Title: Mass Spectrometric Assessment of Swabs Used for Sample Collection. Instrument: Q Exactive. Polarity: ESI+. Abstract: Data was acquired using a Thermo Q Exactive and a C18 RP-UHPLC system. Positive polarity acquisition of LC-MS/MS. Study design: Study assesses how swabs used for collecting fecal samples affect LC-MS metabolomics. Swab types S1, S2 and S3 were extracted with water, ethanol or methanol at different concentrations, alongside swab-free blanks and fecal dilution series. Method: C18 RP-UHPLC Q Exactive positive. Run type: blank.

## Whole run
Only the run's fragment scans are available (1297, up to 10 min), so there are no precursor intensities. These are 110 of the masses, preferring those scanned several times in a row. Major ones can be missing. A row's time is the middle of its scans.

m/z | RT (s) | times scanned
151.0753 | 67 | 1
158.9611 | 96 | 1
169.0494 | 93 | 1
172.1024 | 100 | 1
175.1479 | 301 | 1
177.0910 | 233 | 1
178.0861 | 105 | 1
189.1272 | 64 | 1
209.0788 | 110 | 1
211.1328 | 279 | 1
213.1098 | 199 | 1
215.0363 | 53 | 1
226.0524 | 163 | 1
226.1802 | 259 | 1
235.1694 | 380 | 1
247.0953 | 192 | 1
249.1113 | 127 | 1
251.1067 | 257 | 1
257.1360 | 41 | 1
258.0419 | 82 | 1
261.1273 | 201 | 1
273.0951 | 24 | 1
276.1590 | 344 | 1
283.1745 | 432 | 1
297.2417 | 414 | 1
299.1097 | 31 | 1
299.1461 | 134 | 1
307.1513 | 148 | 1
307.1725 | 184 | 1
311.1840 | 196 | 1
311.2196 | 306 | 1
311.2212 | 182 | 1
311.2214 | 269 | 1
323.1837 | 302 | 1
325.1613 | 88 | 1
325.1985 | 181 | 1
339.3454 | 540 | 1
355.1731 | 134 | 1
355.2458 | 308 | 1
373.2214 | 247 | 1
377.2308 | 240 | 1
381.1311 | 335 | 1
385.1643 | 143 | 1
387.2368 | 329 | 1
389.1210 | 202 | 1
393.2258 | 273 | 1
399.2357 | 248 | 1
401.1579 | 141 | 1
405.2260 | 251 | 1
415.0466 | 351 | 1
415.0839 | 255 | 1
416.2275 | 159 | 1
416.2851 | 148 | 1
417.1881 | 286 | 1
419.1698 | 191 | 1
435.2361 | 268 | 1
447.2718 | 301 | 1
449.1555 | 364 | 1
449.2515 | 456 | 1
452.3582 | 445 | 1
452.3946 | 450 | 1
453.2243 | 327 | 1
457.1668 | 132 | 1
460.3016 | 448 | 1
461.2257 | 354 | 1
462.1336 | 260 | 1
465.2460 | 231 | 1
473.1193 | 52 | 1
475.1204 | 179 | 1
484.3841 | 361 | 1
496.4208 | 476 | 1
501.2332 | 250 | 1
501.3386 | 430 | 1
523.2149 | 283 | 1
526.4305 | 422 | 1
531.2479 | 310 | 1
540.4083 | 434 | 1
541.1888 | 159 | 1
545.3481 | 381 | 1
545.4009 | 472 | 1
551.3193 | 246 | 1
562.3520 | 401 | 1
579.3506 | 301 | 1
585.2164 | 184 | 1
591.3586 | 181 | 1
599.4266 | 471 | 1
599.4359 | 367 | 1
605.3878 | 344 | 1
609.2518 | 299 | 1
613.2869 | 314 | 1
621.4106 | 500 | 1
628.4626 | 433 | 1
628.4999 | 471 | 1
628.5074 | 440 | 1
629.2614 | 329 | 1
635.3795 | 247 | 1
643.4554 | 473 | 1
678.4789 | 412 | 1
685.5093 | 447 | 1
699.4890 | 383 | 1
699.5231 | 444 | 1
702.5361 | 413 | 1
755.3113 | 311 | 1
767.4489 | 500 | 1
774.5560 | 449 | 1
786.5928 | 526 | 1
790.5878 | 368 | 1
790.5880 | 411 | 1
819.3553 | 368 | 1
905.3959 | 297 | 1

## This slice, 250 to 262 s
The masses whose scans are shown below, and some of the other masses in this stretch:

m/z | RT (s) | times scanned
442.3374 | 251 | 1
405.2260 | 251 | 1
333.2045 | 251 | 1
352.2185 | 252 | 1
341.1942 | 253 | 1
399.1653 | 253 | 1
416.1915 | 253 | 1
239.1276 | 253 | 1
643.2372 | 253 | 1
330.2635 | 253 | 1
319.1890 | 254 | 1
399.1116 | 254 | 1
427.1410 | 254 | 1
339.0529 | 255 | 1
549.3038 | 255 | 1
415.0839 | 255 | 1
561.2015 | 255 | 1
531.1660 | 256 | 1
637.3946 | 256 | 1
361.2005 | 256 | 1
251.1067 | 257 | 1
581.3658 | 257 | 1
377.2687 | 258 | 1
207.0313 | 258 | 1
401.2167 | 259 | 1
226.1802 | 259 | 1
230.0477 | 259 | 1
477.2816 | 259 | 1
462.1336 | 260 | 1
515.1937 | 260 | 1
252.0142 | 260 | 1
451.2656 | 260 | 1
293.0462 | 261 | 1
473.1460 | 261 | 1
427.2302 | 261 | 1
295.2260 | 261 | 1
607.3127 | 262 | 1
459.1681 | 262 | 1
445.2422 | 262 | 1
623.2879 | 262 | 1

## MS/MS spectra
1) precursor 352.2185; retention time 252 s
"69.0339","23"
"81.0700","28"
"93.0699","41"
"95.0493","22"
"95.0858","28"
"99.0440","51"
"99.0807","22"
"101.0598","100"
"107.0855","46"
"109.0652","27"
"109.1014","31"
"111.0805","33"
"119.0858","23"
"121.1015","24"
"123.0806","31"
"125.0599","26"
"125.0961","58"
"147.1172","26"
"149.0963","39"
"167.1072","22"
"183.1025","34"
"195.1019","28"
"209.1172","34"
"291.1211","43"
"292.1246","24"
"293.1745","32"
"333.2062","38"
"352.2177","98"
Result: Small ions: 149.0963 C10H13O+, 147.1172 C11H15+, 125.0961 C8H13O+, 125.0599 C7H9O2+, 123.0806 C8H11O+, 121.1015 C9H13+, 119.0858 C9H11+, 111.0805 C7H11O+, 109.1014 C8H13+, 109.0652 C7H9O+, 107.0855 C8H11+, 101.0598 C5H9O2+, 99.0807 C6H11O+, 99.0440 C5H7O2+, 95.0858 C7H11+, 95.0493 C6H7O+, 93.0699 C7H9+, 81.0700 C6H9+, 69.0339 C4H5O+.

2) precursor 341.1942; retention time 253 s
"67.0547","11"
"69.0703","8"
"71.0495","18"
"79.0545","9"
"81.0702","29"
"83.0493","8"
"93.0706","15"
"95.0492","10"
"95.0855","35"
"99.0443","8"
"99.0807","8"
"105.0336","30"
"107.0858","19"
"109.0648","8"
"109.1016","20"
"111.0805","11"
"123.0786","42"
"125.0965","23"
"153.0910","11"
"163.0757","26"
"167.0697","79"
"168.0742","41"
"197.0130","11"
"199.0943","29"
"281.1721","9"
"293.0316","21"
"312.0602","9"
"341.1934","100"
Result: Small ions: 125.0965 C8H13O+, 111.0805 C7H11O+, 109.1016 C8H13+, 109.0648 C7H9O+, 107.0858 C8H11+, 99.0807 C6H11O+, 99.0443 C5H7O2+, 95.0855 C7H11+, 95.0492 C6H7O+, 93.0706 C7H9+, 83.0493 C5H7O+, 81.0702 C6H9+, 79.0545 C6H7+, 71.0495 C4H7O+, 69.0703 C5H9+, 67.0547 C5H7+.

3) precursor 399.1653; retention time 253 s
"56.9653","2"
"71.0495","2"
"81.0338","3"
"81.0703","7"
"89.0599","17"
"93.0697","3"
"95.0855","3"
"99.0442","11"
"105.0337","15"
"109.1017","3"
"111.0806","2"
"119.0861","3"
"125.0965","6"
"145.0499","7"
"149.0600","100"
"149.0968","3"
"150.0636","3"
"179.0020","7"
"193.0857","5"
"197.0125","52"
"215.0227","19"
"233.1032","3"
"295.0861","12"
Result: Likely formula C19H26O9 ([M+H]+, ion C19H27O9+). (p = 0.93). Class: Benzene and substituted derivatives.
Fragment ions:
81.0703 C6H9+
89.0599 C4H9O2+
99.0442 C5H7O2+
105.0337 C7H5O+
125.0965 C8H13O+
145.0499 C6H9O4+
149.0600 C9H9O2+
193.0857 C11H13O3+
Structure candidates for C19H26O9 [M+H]+, most likely first:
O=C(CCC(=O)OCCOCCOC(=O)c1ccccc1)OCCOCCO (in silico), p=13%
O=C(O)CCC(=O)OCCOCCOCCOCCOC(=O)c1ccccc1 (in silico), p=3%
none of these, p=84%

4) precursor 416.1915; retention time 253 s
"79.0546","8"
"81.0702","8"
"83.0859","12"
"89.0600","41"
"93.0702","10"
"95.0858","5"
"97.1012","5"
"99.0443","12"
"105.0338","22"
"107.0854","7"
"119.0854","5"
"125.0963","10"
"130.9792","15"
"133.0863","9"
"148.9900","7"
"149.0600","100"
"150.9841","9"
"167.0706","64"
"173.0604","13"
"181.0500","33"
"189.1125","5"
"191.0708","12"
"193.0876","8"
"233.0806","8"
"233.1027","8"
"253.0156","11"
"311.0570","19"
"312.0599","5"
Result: Elutes with scan 3, and the two masses fit one molecule, C19H26O9, as [M+H]+ there and [M+NH4]+ here. The ion is then C19H30NO9+.
Fragment ions:
79.0546 C6H7+
81.0702 C6H9+
83.0859 C6H11+
89.0600 C4H9O2+
93.0702 C7H9+
95.0858 C7H11+
97.1012 C7H13+
99.0443 C5H7O2+
105.0338 C7H5O+
107.0854 C8H11+
119.0854 C9H11+
125.0963 C8H13O+
133.0863 C6H13O3+
149.0600 C9H9O2+
167.0706 C9H11O3+
173.0604 C11H9O2+
181.0500 C9H9O4+
189.1125 C9H17O4+
191.0708 C11H11O3+
233.1027 C10H17O6+ (C9H13NO3 lost)

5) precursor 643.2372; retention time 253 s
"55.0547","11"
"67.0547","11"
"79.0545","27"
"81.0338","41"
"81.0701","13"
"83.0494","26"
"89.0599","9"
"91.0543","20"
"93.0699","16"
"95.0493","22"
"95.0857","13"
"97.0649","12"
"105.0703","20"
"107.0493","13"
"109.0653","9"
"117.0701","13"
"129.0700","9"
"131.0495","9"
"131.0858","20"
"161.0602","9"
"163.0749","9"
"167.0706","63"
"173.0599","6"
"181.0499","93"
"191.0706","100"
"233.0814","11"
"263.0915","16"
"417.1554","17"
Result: Likely formula C33H38O13 ([M+H]+, ion C33H39O13+). (p = 0.83). Class: Furanoid lignans.
Fragment ions:
55.0547 C4H7+
67.0547 C5H7+
79.0545 C6H7+
81.0338 C5H5O+
81.0701 C6H9+
83.0494 C5H7O+
89.0599 C4H9O2+
91.0543 C7H7+
93.0699 C7H9+
95.0493 C6H7O+
95.0857 C7H11+
97.0649 C6H9O+
105.0703 C8H9+
107.0493 C7H7O+
109.0653 C7H9O+
117.0701 C9H9+
129.0700 C10H9+
131.0495 C9H7O+
131.0858 C10H11+
161.0602 C10H9O2+
163.0749 C10H11O2+
167.0706 C9H11O3+
173.0599 C11H9O2+
181.0499 C9H9O4+
191.0706 C11H11O3+
233.0814 C13H13O4+
263.0915 C14H15O5+
417.1554 C22H25O8+

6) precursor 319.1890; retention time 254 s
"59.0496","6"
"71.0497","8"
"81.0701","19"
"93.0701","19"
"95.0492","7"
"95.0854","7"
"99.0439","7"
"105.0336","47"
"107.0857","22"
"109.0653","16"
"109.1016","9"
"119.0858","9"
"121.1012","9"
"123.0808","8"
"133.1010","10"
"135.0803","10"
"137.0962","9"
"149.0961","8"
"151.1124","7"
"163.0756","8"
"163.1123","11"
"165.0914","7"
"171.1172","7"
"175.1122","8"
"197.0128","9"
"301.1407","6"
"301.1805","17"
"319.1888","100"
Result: Formula only (level 4): ion C19H27O4+; adduct uncertain.
Fragment ions:
59.0496 C3H7O+
71.0497 C4H7O+
81.0701 C6H9+
93.0701 C7H9+
95.0492 C6H7O+
95.0854 C7H11+
99.0439 C5H7O2+
105.0336 C7H5O+
107.0857 C8H11+
109.0653 C7H9O+
109.1016 C8H13+
119.0858 C9H11+
121.1012 C9H13+ (C10H14O4 lost)
123.0808 C8H11O+ (C11H16O3 lost)
133.1010 C10H13+ (C9H14O4 lost)
135.0803 C9H11O+ (C10H16O3 lost)
137.0962 C9H13O+ (C10H14O3 lost)
149.0961 C10H13O+ (C9H14O3 lost)
151.1124 C10H15O+ (C9H12O3 lost)
163.0756 C10H11O2+ (C9H16O2 lost)
163.1123 C11H15O+ (C8H12O3 lost)
165.0914 C10H13O2+ (C9H14O2 lost)
171.1172 C13H15+ (C6H12O4 lost)
175.1122 C12H15O+ (C7H12O3 lost)
301.1805 C19H25O3+ (H2O lost)
319.1888 C19H27O4+ precursor

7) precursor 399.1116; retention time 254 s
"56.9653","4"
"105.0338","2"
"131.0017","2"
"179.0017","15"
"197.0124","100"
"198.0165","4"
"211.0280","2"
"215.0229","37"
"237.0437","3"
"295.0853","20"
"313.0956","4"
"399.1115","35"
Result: Candidate ion formulas, none certain: C19H19N4O4S+ 0.33; C18H25O6P2+ 0.10.

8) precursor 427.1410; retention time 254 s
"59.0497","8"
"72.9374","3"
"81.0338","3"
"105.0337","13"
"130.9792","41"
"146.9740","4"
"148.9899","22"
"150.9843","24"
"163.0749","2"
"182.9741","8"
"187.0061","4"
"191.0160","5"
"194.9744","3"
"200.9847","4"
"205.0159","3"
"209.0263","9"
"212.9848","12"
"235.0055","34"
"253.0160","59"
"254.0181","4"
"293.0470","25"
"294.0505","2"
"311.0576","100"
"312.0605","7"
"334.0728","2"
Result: Candidate ion formulas, none certain: C20H27O8S+ 0.67. The first would be C20H26O8S as [M+H]+. Assuming C20H27O8S+: peaks explained: 311.0576 C14H15O6S+, 293.0470 C14H13O5S+, 253.0160 C11H9O5S+, 235.0055 C11H7O4S+, 212.9848 C8H5O5S+, 209.0263 C10H9O3S+, 200.9847 C7H5O5S+, 191.0160 C10H7O2S+, 148.9899 C4H5O4S+, 130.9792 C4H3O3S+, 105.0337 C7H5O+, 59.0497 C3H7O+.

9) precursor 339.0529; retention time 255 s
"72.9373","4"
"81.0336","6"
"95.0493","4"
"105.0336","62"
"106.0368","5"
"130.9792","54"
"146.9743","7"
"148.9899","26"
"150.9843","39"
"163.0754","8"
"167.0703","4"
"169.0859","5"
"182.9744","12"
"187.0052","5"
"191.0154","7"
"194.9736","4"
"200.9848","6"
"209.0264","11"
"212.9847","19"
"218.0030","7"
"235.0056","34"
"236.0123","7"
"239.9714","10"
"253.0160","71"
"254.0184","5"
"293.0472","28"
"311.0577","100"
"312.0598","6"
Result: Likely iron adduct ion: FeC14H19O6+. (p = 0.56)

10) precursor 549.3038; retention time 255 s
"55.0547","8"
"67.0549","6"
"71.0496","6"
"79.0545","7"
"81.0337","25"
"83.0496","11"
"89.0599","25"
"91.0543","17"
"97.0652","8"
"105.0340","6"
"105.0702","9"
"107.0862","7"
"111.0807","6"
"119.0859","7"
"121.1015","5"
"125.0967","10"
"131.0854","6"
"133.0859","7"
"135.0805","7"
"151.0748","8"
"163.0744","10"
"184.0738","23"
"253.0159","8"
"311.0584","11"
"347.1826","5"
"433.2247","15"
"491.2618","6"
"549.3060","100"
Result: Small ions: 135.0805 C9H11O+, 133.0859 C6H13O3+, 131.0854 C10H11+, 125.0967 C8H13O+, 121.1015 C9H13+, 119.0859 C9H11+, 111.0807 C7H11O+, 107.0862 C8H11+, 105.0702 C8H9+, 97.0652 C6H9O+, 91.0543 C7H7+, 89.0599 C4H9O2+, 83.0496 C5H7O+, 81.0337 C5H5O+, 79.0545 C6H7+, 71.0496 C4H7O+, 67.0549 C5H7+, 55.0547 C4H7+. Commonly read as 133.0859 (polyethylene glycol unit), 91.0543 (benzyl or tropylium), 89.0599 (polyethylene glycol unit), though other structures fit.

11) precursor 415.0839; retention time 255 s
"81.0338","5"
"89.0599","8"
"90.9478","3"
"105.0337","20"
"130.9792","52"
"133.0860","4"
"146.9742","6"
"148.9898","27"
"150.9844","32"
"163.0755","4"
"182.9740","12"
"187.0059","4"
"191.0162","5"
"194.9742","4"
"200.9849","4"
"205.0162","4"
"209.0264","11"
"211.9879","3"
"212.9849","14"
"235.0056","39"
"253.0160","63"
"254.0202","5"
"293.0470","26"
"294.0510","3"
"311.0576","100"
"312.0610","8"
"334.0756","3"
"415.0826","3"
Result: Likely iron adduct ion: FeC17H26NO5Cl+. (p = 0.63)

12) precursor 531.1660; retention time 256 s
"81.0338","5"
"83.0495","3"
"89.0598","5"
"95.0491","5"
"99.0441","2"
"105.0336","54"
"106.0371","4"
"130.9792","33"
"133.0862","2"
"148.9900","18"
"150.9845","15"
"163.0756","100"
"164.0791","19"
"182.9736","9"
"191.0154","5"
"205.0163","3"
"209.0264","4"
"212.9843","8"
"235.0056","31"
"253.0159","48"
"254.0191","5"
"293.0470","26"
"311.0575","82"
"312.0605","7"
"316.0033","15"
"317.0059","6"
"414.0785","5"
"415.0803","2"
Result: Small ions: 89.0598 C4H9O2+, 81.0338 C5H5O+.

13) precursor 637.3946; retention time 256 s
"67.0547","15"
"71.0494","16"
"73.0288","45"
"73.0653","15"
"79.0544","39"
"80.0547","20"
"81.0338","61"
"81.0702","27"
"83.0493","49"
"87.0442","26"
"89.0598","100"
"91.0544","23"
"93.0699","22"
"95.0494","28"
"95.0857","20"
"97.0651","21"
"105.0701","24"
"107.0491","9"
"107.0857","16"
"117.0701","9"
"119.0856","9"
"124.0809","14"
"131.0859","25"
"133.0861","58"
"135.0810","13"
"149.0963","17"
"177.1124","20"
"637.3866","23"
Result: Ion formula probably C33H58NaO10+. This spectrum alone may not be enough to confirm it. (p = 0.63).
Fragment ions:
67.0547 C5H7+
71.0494 C4H7O+
73.0288 C3H5O2+
73.0653 C4H9O+
79.0544 C6H7+
81.0338 C5H5O+
81.0702 C6H9+
83.0493 C5H7O+
87.0442 C4H7O2+
89.0598 C4H9O2+
91.0544 C7H7+
93.0699 C7H9+
95.0494 C6H7O+
95.0857 C7H11+
97.0651 C6H9O+
105.0701 C8H9+
107.0491 C7H7O+
107.0857 C8H11+
117.0701 C9H9+
119.0856 C9H11+
131.0859 C10H11+
133.0861 C6H13O3+
135.0810 C9H11O+
149.0963 C10H13O+
177.1124 C8H17O4+
637.3866 C33H58NaO10+ precursor

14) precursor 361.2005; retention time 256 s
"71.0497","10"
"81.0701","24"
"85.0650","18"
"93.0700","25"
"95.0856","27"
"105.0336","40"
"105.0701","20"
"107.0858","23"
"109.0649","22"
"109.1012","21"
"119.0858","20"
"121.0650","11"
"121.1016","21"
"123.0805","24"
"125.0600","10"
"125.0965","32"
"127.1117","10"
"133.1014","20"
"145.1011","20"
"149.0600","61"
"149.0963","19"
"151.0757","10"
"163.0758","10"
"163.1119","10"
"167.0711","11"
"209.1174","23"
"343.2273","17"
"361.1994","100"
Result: Ion formula probably C19H30NaO5+. (p = 0.60).
Fragment ions:
71.0497 C4H7O+
81.0701 C6H9+
85.0650 C5H9O+
93.0700 C7H9+
95.0856 C7H11+
105.0336 C7H5O+
105.0701 C8H9+
107.0858 C8H11+
109.0649 C7H9O+
109.1012 C8H13+
119.0858 C9H11+
121.0650 C8H9O+
121.1016 C9H13+
123.0805 C8H11O+
125.0600 C7H9O2+
125.0965 C8H13O+
127.1117 C8H15O+
133.1014 C10H13+
145.1011 C11H13+
149.0600 C9H9O2+
149.0963 C10H13O+
151.0757 C9H11O2+
163.0758 C10H11O2+ (C9H19NaO3 lost)
163.1119 C11H15O+ (C8H15NaO4 lost)
167.0711 C9H11O3+ (C10H19NaO2 lost)
209.1174 C12H17O3+ (C7H13NaO2 lost)
361.1994 C19H30NaO5+ precursor

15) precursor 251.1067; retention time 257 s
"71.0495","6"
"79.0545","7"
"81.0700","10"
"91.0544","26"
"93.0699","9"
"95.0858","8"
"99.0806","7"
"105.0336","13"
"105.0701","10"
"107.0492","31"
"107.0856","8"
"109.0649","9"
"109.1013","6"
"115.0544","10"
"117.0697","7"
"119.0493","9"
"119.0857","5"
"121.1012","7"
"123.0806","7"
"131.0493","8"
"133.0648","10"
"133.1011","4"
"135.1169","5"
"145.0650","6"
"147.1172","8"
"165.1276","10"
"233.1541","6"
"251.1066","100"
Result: Composition C17H15O2+; not identified further. (p = 1.00).
Fragment ions:
71.0495 C4H7O+ (C13H8O lost)
79.0545 C6H7+ (C11H8O2 lost)
81.0700 C6H9+ (C11H6O2 lost)
91.0544 C7H7+ (C10H8O2 lost)
93.0699 C7H9+ (C10H6O2 lost)
105.0336 C7H5O+ (C10H10O lost)
105.0701 C8H9+ (C9H6O2 lost)
107.0492 C7H7O+ (C10H8O lost)
109.0649 C7H9O+ (C10H6O lost)
115.0544 C9H7+ (C8H8O2 lost)
117.0697 C9H9+ (C8H6O2 lost)
119.0493 C8H7O+ (C9H8O lost)
119.0857 C9H11+ (C8H4O2 lost)
131.0493 C9H7O+ (C8H8O lost)
133.0648 C9H9O+ (C8H6O lost)
145.0650 C10H9O+ (C7H6O lost)
251.1066 C17H15O2+ precursor

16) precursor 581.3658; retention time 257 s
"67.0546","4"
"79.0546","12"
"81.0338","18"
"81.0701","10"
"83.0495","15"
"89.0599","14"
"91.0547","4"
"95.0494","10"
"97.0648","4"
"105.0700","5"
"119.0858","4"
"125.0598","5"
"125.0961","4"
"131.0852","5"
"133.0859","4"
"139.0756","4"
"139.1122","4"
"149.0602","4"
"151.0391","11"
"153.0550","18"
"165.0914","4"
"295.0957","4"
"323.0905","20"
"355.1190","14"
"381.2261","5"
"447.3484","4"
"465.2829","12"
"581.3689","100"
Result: Small ions: 153.0550 C8H9O3+, 139.1122 C9H15O+, 133.0859 C6H13O3+, 131.0852 C10H11+, 125.0961 C8H13O+, 125.0598 C7H9O2+, 119.0858 C9H11+, 105.0700 C8H9+, 97.0648 C6H9O+, 95.0494 C6H7O+, 91.0547 C7H7+, 89.0599 C4H9O2+, 83.0495 C5H7O+, 81.0701 C6H9+, 81.0338 C5H5O+, 79.0546 C6H7+, 67.0546 C5H7+. Commonly read as 133.0859 (polyethylene glycol unit), 91.0547 (benzyl or tropylium), 89.0599 (polyethylene glycol unit), though other structures fit.

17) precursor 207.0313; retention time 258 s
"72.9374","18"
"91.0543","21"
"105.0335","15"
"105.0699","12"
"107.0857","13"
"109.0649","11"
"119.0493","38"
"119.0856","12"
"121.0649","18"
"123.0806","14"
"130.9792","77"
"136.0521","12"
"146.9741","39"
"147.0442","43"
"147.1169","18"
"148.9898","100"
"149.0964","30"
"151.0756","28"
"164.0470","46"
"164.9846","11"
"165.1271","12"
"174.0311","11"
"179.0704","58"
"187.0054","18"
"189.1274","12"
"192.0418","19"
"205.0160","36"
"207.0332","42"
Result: Likely iron adduct ion: FeC6H15O4+. This scan alone may not settle the call. (p = 0.90)

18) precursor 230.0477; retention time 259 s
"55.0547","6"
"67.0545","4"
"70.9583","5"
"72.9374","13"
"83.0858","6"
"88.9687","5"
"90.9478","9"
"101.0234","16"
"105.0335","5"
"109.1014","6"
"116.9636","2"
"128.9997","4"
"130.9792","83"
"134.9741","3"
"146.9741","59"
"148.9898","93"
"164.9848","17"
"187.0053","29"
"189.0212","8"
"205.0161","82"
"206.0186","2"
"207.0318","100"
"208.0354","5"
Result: Small ions: 101.0234 C4H5O3+, 83.0858 C6H11+, 55.0547 C4H7+.

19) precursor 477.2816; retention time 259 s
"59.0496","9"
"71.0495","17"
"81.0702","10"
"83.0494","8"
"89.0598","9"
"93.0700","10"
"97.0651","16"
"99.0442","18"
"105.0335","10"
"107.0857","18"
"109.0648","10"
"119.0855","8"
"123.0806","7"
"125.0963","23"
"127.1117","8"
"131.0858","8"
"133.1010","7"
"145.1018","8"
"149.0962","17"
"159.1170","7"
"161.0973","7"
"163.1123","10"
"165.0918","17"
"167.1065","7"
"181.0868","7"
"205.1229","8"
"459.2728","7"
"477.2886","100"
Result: Losses from the precursor: H2O to 459.2728. Candidate ion formulas, none certain: C25H42NaO7+ 0.52; C22H41N2O9+ 0.16. The first would be C25H42O7 as [M+Na]+. Assuming C25H42NaO7+: fragment formulas: 459.2728 C25H40NaO6+, 205.1229 C13H17O2+, 181.0868 C10H13O3+, 167.1065 C10H15O2+, 165.0918 C10H13O2+, 163.1123 C11H15O+, 159.1170 C12H15+, 149.0962 C10H13O+, 145.1018 C11H13+, 133.1010 C10H13+, 131.0858 C10H11+, 127.1117 C8H15O+, 125.0963 C8H13O+, 123.0806 C8H11O+, 119.0855 C9H11+, 109.0648 C7H9O+, 107.0857 C8H11+, 105.0335 C7H5O+, 99.0442 C5H7O2+, 97.0651 C6H9O+, 93.0700 C7H9+, 83.0494 C5H7O+, 81.0702 C6H9+, 71.0495 C4H7O+, 59.0496 C3H7O+.

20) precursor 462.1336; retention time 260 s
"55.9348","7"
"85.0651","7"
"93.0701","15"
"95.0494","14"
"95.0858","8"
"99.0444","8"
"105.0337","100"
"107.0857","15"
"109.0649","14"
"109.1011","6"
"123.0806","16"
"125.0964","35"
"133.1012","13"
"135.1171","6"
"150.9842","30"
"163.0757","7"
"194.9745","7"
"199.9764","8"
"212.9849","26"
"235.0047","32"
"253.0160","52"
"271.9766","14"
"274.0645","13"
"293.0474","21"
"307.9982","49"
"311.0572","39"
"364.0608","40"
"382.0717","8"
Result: Small ions: 135.1171 C10H15+, 133.1012 C10H13+, 125.0964 C8H13O+, 123.0806 C8H11O+, 109.1011 C8H13+, 109.0649 C7H9O+, 107.0857 C8H11+, 99.0444 C5H7O2+, 95.0858 C7H11+, 95.0494 C6H7O+, 93.0701 C7H9+, 85.0651 C5H9O+. Candidate ion formulas, none certain: C21H24N3O7S+ 0.18.

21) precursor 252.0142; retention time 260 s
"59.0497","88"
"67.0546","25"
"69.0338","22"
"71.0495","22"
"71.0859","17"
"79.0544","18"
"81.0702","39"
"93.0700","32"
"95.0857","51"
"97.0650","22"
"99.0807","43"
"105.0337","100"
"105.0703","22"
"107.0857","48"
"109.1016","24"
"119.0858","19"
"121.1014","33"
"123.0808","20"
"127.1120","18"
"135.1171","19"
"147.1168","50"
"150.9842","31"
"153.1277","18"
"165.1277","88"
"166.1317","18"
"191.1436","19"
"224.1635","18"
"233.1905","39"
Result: Unknown.

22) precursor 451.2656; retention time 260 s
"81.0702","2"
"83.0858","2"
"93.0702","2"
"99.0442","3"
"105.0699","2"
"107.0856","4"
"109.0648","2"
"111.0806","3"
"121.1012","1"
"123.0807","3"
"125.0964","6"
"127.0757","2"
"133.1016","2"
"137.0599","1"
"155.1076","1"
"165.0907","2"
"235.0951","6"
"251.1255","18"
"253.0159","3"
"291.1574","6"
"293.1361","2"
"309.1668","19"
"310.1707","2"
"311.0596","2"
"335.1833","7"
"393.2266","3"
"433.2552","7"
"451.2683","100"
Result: Losses from the precursor: H2O to 433.2552. Candidate ion formulas, none certain: C23H40NaO7+ 0.75. The first would be C23H40O7 as [M+Na]+. Assuming C23H40NaO7+: assigned ions: 433.2552 C23H38NaO6+, 335.1833 C17H28NaO5+, 309.1668 C15H26NaO5+, 293.1361 C14H22NaO5+, 291.1574 C15H24NaO4+, 251.1255 C12H20NaO4+, 235.0951 C11H16NaO4+, 165.0907 C10H13O2+, 155.1076 C9H15O2+, 137.0599 C8H9O2+, 133.1016 C10H13+, 127.0757 C7H11O2+, 125.0964 C8H13O+, 123.0807 C8H11O+, 121.1012 C9H13+, 111.0806 C7H11O+, 109.0648 C7H9O+, 107.0856 C8H11+, 105.0699 C8H9+, 99.0442 C5H7O2+, 93.0702 C7H9+, 83.0858 C6H11+, 81.0702 C6H9+.

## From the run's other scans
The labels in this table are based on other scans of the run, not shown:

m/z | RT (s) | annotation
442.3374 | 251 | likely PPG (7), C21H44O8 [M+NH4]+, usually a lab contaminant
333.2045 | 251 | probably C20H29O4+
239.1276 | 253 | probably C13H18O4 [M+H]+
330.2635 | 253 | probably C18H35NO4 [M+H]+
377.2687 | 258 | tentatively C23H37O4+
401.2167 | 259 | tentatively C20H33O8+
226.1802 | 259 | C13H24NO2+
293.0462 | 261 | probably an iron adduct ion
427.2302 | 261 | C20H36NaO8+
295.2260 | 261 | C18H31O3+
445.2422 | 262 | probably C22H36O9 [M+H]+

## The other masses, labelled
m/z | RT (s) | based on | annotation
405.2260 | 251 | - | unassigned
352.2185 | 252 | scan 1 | unassigned
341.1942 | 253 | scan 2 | unassigned
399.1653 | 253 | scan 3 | probably C19H26O9 [M+H]+
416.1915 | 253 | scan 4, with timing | probably [M+NH4]+ of the molecule that gives 399.1653 (C19H26O9)
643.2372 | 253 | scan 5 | probably C33H38O13 [M+H]+
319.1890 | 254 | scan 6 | C19H27O4+
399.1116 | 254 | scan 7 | unassigned
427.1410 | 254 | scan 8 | unassigned
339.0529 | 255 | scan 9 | probably an iron adduct ion
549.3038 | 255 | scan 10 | unassigned
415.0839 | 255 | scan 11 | probably an iron adduct ion
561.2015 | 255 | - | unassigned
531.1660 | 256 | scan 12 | unassigned
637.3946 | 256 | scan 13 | tentatively C33H58NaO10+
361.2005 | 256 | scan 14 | tentatively C19H30NaO5+
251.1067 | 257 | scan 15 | C17H15O2+
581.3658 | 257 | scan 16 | unassigned
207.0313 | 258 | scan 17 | probably an iron adduct ion
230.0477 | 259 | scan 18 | unassigned
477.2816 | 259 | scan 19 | unassigned
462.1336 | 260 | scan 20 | unassigned
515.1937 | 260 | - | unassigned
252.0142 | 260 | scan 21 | unassigned
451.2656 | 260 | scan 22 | unassigned
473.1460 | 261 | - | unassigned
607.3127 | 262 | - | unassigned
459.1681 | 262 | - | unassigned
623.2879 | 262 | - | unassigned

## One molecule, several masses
- At 253 s, 2 masses probably come from one molecule, C19H26O9: 399.1653 [M+H]+ and 416.1915 [M+NH4]+.